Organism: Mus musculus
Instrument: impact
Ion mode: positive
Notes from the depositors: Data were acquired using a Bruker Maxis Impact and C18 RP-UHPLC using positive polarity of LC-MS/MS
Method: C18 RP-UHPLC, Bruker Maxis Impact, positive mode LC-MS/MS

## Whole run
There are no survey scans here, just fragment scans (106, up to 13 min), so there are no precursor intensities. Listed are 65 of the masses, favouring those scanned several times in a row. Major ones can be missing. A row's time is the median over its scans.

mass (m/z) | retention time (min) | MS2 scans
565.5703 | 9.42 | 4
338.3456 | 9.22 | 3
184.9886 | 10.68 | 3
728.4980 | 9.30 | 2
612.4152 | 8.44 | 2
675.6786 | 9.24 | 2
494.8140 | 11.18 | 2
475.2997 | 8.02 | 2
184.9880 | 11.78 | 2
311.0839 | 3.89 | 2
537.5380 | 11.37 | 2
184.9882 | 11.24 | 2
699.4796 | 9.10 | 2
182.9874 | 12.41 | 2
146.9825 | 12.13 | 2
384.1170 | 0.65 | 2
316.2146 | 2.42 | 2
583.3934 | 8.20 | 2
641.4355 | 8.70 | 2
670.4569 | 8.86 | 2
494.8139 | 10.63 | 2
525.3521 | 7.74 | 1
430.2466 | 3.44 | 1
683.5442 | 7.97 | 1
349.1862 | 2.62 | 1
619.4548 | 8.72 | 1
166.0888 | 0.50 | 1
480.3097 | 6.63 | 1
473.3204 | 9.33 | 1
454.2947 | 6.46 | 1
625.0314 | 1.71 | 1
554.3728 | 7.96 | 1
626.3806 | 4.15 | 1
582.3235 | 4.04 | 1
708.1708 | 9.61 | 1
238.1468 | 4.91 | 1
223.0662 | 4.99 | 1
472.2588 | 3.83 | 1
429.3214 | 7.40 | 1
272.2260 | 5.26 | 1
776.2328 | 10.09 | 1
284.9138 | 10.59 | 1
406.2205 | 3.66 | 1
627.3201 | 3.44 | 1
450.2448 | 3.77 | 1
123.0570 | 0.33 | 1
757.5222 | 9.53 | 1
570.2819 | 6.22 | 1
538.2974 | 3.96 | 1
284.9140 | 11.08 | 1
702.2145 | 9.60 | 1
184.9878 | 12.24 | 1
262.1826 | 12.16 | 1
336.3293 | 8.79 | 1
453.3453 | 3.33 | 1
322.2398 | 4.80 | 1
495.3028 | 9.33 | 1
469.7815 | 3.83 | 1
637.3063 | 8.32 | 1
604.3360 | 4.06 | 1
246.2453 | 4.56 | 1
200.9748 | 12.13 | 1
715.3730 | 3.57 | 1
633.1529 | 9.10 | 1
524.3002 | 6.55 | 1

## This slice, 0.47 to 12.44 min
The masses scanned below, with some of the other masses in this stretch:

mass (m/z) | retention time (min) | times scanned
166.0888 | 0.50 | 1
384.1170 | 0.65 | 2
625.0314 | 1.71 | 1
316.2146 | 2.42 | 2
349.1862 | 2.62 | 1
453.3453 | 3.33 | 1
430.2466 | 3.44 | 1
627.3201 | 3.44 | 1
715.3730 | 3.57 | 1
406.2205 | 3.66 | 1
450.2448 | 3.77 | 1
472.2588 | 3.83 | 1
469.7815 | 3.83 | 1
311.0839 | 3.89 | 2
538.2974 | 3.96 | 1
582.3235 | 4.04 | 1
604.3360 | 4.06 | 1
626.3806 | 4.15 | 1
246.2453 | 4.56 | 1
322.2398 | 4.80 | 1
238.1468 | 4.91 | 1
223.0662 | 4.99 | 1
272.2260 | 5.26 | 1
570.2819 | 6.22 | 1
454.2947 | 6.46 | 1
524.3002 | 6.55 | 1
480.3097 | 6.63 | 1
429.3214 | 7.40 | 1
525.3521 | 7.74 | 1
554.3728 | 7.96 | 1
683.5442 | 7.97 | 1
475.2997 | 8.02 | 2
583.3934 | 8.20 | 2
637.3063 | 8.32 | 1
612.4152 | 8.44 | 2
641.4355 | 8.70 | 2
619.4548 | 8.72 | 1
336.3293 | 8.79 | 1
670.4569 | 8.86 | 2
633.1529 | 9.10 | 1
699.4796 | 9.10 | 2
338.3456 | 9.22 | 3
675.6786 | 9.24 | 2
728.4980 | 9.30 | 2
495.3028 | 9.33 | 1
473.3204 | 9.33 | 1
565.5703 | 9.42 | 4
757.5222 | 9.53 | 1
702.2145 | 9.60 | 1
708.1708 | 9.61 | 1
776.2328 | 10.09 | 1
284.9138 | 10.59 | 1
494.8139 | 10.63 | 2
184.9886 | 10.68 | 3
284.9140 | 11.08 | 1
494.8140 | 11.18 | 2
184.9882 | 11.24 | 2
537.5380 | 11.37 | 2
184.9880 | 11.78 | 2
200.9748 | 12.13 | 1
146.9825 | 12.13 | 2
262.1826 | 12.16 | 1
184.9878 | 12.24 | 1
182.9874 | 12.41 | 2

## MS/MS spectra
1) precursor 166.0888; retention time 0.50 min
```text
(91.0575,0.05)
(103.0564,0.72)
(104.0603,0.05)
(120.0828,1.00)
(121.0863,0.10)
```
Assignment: Tentative formulas, best first: C6H16NO2S+, score 0.55. Top candidate: [M+H]+ of C6H15NO2S. Assuming C6H16NO2S+: fragments: 120.0828 C5H14NS+, 103.0564 C5H11S+, 91.0575 C4H11S+. Losses from the precursor: CH2O2 to 120.0828.

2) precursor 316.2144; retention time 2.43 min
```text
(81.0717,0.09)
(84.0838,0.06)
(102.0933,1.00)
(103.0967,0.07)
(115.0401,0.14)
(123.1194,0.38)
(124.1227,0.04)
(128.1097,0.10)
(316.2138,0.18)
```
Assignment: Best ion formula, uncertain: C16H30NO5+. This scan alone may not settle the call. Some main peaks are unassigned, so the spectrum may be mixed.

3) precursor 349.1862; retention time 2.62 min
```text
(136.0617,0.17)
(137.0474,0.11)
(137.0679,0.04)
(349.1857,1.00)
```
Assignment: Best ion formula, uncertain: C17H25N4O4+. Another ion of the same compound would help confirm this. Estimated probability 0.52.
Annotated peaks:
349.1857: precursor
137.0474: C7H7NO2+•
136.0617: C7H8N2O+•

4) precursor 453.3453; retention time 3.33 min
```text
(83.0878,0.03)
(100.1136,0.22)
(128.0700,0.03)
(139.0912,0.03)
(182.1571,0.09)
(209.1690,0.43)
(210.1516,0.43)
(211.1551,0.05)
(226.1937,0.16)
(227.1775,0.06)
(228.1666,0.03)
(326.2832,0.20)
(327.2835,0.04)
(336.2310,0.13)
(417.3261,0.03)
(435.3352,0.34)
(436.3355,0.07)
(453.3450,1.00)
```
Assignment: Best ion formula, uncertain: C24H45N4O4+. This scan alone may not settle the call.

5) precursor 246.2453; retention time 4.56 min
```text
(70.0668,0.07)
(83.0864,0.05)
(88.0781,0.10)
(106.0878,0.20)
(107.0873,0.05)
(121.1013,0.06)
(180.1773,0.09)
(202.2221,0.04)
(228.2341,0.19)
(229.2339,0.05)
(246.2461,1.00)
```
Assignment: Losses from the precursor: H2O to 228.2341.

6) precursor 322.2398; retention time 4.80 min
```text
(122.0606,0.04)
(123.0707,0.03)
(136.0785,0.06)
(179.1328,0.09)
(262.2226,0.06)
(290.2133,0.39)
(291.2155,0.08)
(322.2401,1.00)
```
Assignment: Losses from the precursor: CH4O to 290.2133. Small ions: 122.0606 C7H8NO+.

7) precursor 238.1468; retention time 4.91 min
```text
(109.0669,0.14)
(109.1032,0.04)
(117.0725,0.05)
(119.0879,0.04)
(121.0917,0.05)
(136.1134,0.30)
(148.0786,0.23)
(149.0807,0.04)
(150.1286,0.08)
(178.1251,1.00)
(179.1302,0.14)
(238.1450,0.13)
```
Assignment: Losses from the precursor: C2H4O2 to 178.1251.

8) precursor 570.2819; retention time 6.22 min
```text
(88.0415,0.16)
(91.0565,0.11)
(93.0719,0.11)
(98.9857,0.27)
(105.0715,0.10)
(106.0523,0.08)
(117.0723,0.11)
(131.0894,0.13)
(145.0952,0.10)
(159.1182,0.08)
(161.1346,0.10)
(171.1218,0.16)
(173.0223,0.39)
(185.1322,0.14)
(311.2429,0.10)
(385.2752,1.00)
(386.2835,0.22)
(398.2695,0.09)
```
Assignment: A weak lead: LPS 22:6, C28H44NO9P, [M+H]+. This scan alone may not settle the call. Estimated probability 0.57.
Annotated peaks:
398.2695: C25H36NO3+ (loss of C3H9O6P)
386.2835: C21H41NO3P+ (loss of C7H4O6)
385.2752: C25H37O3+ (loss of C3H8NO6P)
185.1322: C14H17+

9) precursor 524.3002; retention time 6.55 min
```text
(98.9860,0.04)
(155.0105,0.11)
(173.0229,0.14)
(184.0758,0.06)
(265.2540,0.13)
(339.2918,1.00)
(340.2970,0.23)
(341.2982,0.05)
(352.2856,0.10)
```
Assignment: A weak lead: LPS 18:1, C24H46NO9P, [M+H]+.

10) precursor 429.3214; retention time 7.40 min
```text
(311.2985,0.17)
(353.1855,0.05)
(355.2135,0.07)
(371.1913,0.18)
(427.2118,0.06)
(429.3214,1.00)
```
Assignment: Best ion formula, uncertain: C24H45O6+. This scan alone may not settle the call.

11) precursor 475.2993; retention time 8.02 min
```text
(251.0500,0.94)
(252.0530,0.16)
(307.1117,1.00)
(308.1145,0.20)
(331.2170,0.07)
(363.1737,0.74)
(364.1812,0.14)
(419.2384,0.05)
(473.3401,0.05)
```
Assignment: Likely formula C28H43O4P ([M+H]+, ion C28H44O4P+).

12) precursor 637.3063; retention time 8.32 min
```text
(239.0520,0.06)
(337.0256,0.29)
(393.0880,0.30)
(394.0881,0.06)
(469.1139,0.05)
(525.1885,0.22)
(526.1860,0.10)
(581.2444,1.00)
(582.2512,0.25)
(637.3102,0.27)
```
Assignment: Best ion formula, uncertain: C33H51O8P2+. Estimated probability 0.58.
Annotated peaks:
637.3102: precursor
582.2512: C29H44O8P2+•
581.2444: C29H43O8P2+ (loss of C4H8)
469.1139: C21H27O8P2+ (loss of C12H24)
393.0880: C15H23O8P2+
Ranked candidates for C33H50O8P2 [M+H]+:
CC(C)(C)c1ccc(OP2(=O)OCC3(CO2)COP(=O)(Oc2ccc(C(C)(C)C)cc2C(C)(C)C)OC3)c(C(C)(C)C)c1 0.47
not listed 0.53

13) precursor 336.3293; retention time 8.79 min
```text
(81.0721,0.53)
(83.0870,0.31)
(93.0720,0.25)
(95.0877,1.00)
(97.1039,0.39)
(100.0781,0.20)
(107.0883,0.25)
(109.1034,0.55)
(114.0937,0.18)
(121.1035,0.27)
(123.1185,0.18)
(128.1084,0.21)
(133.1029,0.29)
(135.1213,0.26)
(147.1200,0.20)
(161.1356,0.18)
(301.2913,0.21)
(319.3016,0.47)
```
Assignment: Losses from the precursor: NH3 to 319.3016, H2O + NH3 to 301.2913.

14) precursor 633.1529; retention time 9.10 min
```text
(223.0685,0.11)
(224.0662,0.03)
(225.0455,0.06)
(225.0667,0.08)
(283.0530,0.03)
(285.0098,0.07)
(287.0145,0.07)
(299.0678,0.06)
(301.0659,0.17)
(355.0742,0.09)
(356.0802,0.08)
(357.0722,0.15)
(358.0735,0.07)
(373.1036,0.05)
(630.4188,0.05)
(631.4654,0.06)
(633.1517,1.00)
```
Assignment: Reads as siloxane background ion. Estimated probability 0.95.

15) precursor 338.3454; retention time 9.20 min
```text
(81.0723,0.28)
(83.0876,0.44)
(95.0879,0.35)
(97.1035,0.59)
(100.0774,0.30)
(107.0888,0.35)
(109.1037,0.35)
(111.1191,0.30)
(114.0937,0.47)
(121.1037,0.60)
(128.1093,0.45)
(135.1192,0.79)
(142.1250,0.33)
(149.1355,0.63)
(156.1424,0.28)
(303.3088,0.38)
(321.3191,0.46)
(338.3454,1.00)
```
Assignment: Losses from the precursor: NH3 to 321.3191, H2O + NH3 to 303.3088.

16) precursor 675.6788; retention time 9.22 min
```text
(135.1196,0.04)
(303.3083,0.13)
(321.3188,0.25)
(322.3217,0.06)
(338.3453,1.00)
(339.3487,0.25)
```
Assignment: The ion is C44H87N2O2+. Another ion of the same compound would help confirm this. Some main peaks are unassigned, so the spectrum may be mixed.

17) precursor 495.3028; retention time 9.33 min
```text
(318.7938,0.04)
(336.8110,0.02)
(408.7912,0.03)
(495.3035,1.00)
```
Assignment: Best ion formula, uncertain: C33H39N2O2+. This scan alone may not settle the call.

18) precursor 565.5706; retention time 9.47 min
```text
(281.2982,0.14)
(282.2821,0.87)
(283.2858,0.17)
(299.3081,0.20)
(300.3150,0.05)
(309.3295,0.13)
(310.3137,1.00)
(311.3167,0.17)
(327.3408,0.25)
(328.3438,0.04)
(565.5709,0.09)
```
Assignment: Best ion formula, uncertain: C36H73N2O2+. The call may need more than this one scan. Some main peaks are unassigned, so the spectrum may be mixed.

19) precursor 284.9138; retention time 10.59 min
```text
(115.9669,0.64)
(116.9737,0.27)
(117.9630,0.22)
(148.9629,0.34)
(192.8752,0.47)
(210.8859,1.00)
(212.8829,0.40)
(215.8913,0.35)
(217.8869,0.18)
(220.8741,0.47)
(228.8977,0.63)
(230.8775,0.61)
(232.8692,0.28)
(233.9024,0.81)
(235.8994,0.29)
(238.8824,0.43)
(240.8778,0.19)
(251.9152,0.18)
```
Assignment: Reads as inorganic or metal-containing ion. Estimated probability 0.80.

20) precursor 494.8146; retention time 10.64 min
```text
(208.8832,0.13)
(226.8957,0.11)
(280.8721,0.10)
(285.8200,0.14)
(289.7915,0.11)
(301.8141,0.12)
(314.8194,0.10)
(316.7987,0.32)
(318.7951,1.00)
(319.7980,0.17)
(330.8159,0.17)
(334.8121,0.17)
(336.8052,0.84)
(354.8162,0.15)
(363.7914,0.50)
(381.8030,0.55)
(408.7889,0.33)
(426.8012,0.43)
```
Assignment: Reads as inorganic or metal-containing ion. Estimated probability 0.80.

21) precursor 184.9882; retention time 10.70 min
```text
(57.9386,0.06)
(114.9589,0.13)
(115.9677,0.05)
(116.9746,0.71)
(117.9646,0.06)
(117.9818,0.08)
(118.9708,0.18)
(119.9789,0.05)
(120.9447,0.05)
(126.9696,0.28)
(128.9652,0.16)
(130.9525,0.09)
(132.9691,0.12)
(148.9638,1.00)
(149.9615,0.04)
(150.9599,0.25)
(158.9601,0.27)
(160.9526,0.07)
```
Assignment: Reads as inorganic or metal-containing ion. Estimated probability 0.80.

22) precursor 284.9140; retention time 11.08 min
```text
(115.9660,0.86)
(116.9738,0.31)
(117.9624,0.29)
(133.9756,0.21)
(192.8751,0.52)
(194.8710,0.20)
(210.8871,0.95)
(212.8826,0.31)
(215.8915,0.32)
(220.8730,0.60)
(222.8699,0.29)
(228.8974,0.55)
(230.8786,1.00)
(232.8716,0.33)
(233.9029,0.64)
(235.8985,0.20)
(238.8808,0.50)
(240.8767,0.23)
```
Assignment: Reads as inorganic or metal-containing ion. Estimated probability 0.80.

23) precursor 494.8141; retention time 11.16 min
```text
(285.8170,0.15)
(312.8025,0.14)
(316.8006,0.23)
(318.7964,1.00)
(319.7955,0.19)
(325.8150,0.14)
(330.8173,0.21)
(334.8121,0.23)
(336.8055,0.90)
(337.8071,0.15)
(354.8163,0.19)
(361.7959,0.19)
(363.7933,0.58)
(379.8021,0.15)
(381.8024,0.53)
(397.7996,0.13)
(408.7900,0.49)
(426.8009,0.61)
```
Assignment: Reads as inorganic or metal-containing ion. Estimated probability 0.80.

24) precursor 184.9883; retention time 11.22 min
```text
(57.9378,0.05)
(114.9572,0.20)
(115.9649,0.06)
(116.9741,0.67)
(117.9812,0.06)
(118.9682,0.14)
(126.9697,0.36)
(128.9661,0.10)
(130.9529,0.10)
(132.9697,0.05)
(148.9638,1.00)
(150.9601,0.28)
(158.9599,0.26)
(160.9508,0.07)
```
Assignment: Reads as inorganic or metal-containing ion. Estimated probability 0.80.

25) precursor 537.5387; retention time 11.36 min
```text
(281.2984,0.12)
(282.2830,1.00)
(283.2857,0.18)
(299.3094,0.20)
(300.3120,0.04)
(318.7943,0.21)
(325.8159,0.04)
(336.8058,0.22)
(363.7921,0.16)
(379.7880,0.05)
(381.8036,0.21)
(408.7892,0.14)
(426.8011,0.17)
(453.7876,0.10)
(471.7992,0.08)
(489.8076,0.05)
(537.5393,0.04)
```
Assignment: The ion is C34H69N2O2+. This scan alone may not settle the call. Some main peaks are unassigned, so the spectrum may be mixed.

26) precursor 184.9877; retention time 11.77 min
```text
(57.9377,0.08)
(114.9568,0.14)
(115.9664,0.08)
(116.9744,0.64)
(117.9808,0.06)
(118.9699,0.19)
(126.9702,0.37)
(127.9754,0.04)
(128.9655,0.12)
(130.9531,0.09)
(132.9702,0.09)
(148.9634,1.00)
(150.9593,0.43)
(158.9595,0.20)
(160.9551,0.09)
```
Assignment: Reads as inorganic or metal-containing ion. Estimated probability 0.80.

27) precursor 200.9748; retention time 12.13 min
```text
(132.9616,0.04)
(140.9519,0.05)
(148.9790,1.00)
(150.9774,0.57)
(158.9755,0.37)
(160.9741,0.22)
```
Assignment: Reads as inorganic or metal-containing ion. Estimated probability 0.80.

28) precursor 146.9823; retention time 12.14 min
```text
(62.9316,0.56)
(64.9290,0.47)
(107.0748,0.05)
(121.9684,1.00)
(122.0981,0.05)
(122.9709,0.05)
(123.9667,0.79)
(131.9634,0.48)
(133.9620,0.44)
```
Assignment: Reads as inorganic or metal-containing ion. Estimated probability 0.80.

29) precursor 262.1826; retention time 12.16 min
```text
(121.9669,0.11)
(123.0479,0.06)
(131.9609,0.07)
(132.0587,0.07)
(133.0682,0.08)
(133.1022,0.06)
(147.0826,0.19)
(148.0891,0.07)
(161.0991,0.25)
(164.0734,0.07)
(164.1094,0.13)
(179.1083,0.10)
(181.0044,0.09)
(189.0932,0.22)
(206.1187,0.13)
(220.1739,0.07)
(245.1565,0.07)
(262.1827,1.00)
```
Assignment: Tentative formulas, best first: C13H28NO2S+, score 0.70. Top candidate: [M+H]+ of C13H27NO2S. Assuming C13H28NO2S+: fragments: 245.1565 C13H25O2S+, 220.1739 C11H26NOS+, 189.0932 C9H17O2S+, 179.1083 C8H19O2S+, 164.1094 C7H18NOS+, 164.0734 C6H14NO2S+, 161.0991 C8H17OS+, 147.0826 C7H15OS+, 133.0682 C6H13OS+, 123.0479 C4H11O2S+. Losses from the precursor: NH3 to 245.1565, C4H8 to 206.1187.

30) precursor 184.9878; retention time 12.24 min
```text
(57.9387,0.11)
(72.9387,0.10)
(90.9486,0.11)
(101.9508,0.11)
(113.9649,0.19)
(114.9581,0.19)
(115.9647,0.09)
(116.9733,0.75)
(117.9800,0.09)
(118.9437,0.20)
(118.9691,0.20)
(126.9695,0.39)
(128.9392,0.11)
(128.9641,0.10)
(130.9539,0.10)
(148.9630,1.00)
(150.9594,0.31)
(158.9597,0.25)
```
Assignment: Reads as inorganic or metal-containing ion. Estimated probability 0.80.

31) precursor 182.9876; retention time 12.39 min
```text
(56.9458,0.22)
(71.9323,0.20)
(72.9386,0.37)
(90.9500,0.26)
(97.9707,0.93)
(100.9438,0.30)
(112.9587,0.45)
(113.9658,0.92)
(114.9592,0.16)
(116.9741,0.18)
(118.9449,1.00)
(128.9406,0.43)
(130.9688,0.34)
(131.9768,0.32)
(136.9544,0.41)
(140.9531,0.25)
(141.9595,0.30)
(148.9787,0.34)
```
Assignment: Reads as inorganic or metal-containing ion. This scan alone may not settle the call. Estimated probability 0.78.

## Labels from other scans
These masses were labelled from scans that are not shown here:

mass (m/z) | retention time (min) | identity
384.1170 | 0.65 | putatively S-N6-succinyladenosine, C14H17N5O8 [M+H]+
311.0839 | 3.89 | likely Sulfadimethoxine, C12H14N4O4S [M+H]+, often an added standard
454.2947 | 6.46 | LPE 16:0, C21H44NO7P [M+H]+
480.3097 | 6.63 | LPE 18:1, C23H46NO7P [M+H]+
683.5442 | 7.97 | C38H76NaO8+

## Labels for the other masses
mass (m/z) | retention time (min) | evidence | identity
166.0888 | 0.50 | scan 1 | unlabelled
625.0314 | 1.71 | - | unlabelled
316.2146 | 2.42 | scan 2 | tentatively C16H30NO5+ (the spectrum may be mixed)
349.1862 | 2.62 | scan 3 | tentatively C17H25N4O4+
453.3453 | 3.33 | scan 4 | tentatively C24H45N4O4+
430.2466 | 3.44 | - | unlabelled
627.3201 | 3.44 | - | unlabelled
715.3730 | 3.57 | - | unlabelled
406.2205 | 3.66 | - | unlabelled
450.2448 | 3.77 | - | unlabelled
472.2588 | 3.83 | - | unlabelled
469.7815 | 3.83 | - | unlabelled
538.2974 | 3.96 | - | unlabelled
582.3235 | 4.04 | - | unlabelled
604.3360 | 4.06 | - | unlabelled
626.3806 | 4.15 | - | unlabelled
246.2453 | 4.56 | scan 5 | unlabelled
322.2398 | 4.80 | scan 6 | unlabelled
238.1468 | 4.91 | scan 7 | unlabelled
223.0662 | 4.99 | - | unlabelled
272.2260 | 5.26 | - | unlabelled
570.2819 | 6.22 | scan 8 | tentatively LPS 22:6, C28H44NO9P [M+H]+
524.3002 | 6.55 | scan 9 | tentatively LPS 18:1, C24H46NO9P [M+H]+
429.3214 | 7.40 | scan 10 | tentatively C24H45O6+
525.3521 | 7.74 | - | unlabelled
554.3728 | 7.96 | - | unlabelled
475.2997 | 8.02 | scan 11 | probably C28H43O4P [M+H]+
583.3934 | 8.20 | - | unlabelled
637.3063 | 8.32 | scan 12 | tentatively C33H51O8P2+
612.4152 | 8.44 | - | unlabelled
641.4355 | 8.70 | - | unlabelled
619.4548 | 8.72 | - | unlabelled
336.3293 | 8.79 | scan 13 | unlabelled
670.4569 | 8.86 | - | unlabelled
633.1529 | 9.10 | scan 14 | probably a siloxane background ion
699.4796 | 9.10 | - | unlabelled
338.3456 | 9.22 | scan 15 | unlabelled
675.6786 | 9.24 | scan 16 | probably C44H87N2O2+ (the spectrum may be mixed)
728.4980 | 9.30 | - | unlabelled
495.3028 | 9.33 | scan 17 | tentatively C33H39N2O2+
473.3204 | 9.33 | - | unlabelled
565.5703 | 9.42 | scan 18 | tentatively C36H73N2O2+ (the spectrum may be mixed)
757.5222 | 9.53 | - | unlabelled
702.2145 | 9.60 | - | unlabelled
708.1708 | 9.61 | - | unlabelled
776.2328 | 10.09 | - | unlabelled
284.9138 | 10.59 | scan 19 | probably an inorganic or metal-containing ion
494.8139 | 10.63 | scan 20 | probably an inorganic or metal-containing ion
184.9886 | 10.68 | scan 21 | probably an inorganic or metal-containing ion
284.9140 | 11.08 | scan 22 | probably an inorganic or metal-containing ion
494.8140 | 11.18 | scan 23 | probably an inorganic or metal-containing ion
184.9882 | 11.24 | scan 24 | probably an inorganic or metal-containing ion
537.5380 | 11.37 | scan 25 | probably C34H69N2O2+ (the spectrum may be mixed)
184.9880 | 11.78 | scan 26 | probably an inorganic or metal-containing ion
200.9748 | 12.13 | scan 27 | probably an inorganic or metal-containing ion
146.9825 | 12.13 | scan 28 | probably an inorganic or metal-containing ion
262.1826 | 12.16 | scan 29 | unlabelled
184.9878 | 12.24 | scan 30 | probably an inorganic or metal-containing ion
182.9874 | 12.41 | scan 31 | probably an inorganic or metal-containing ion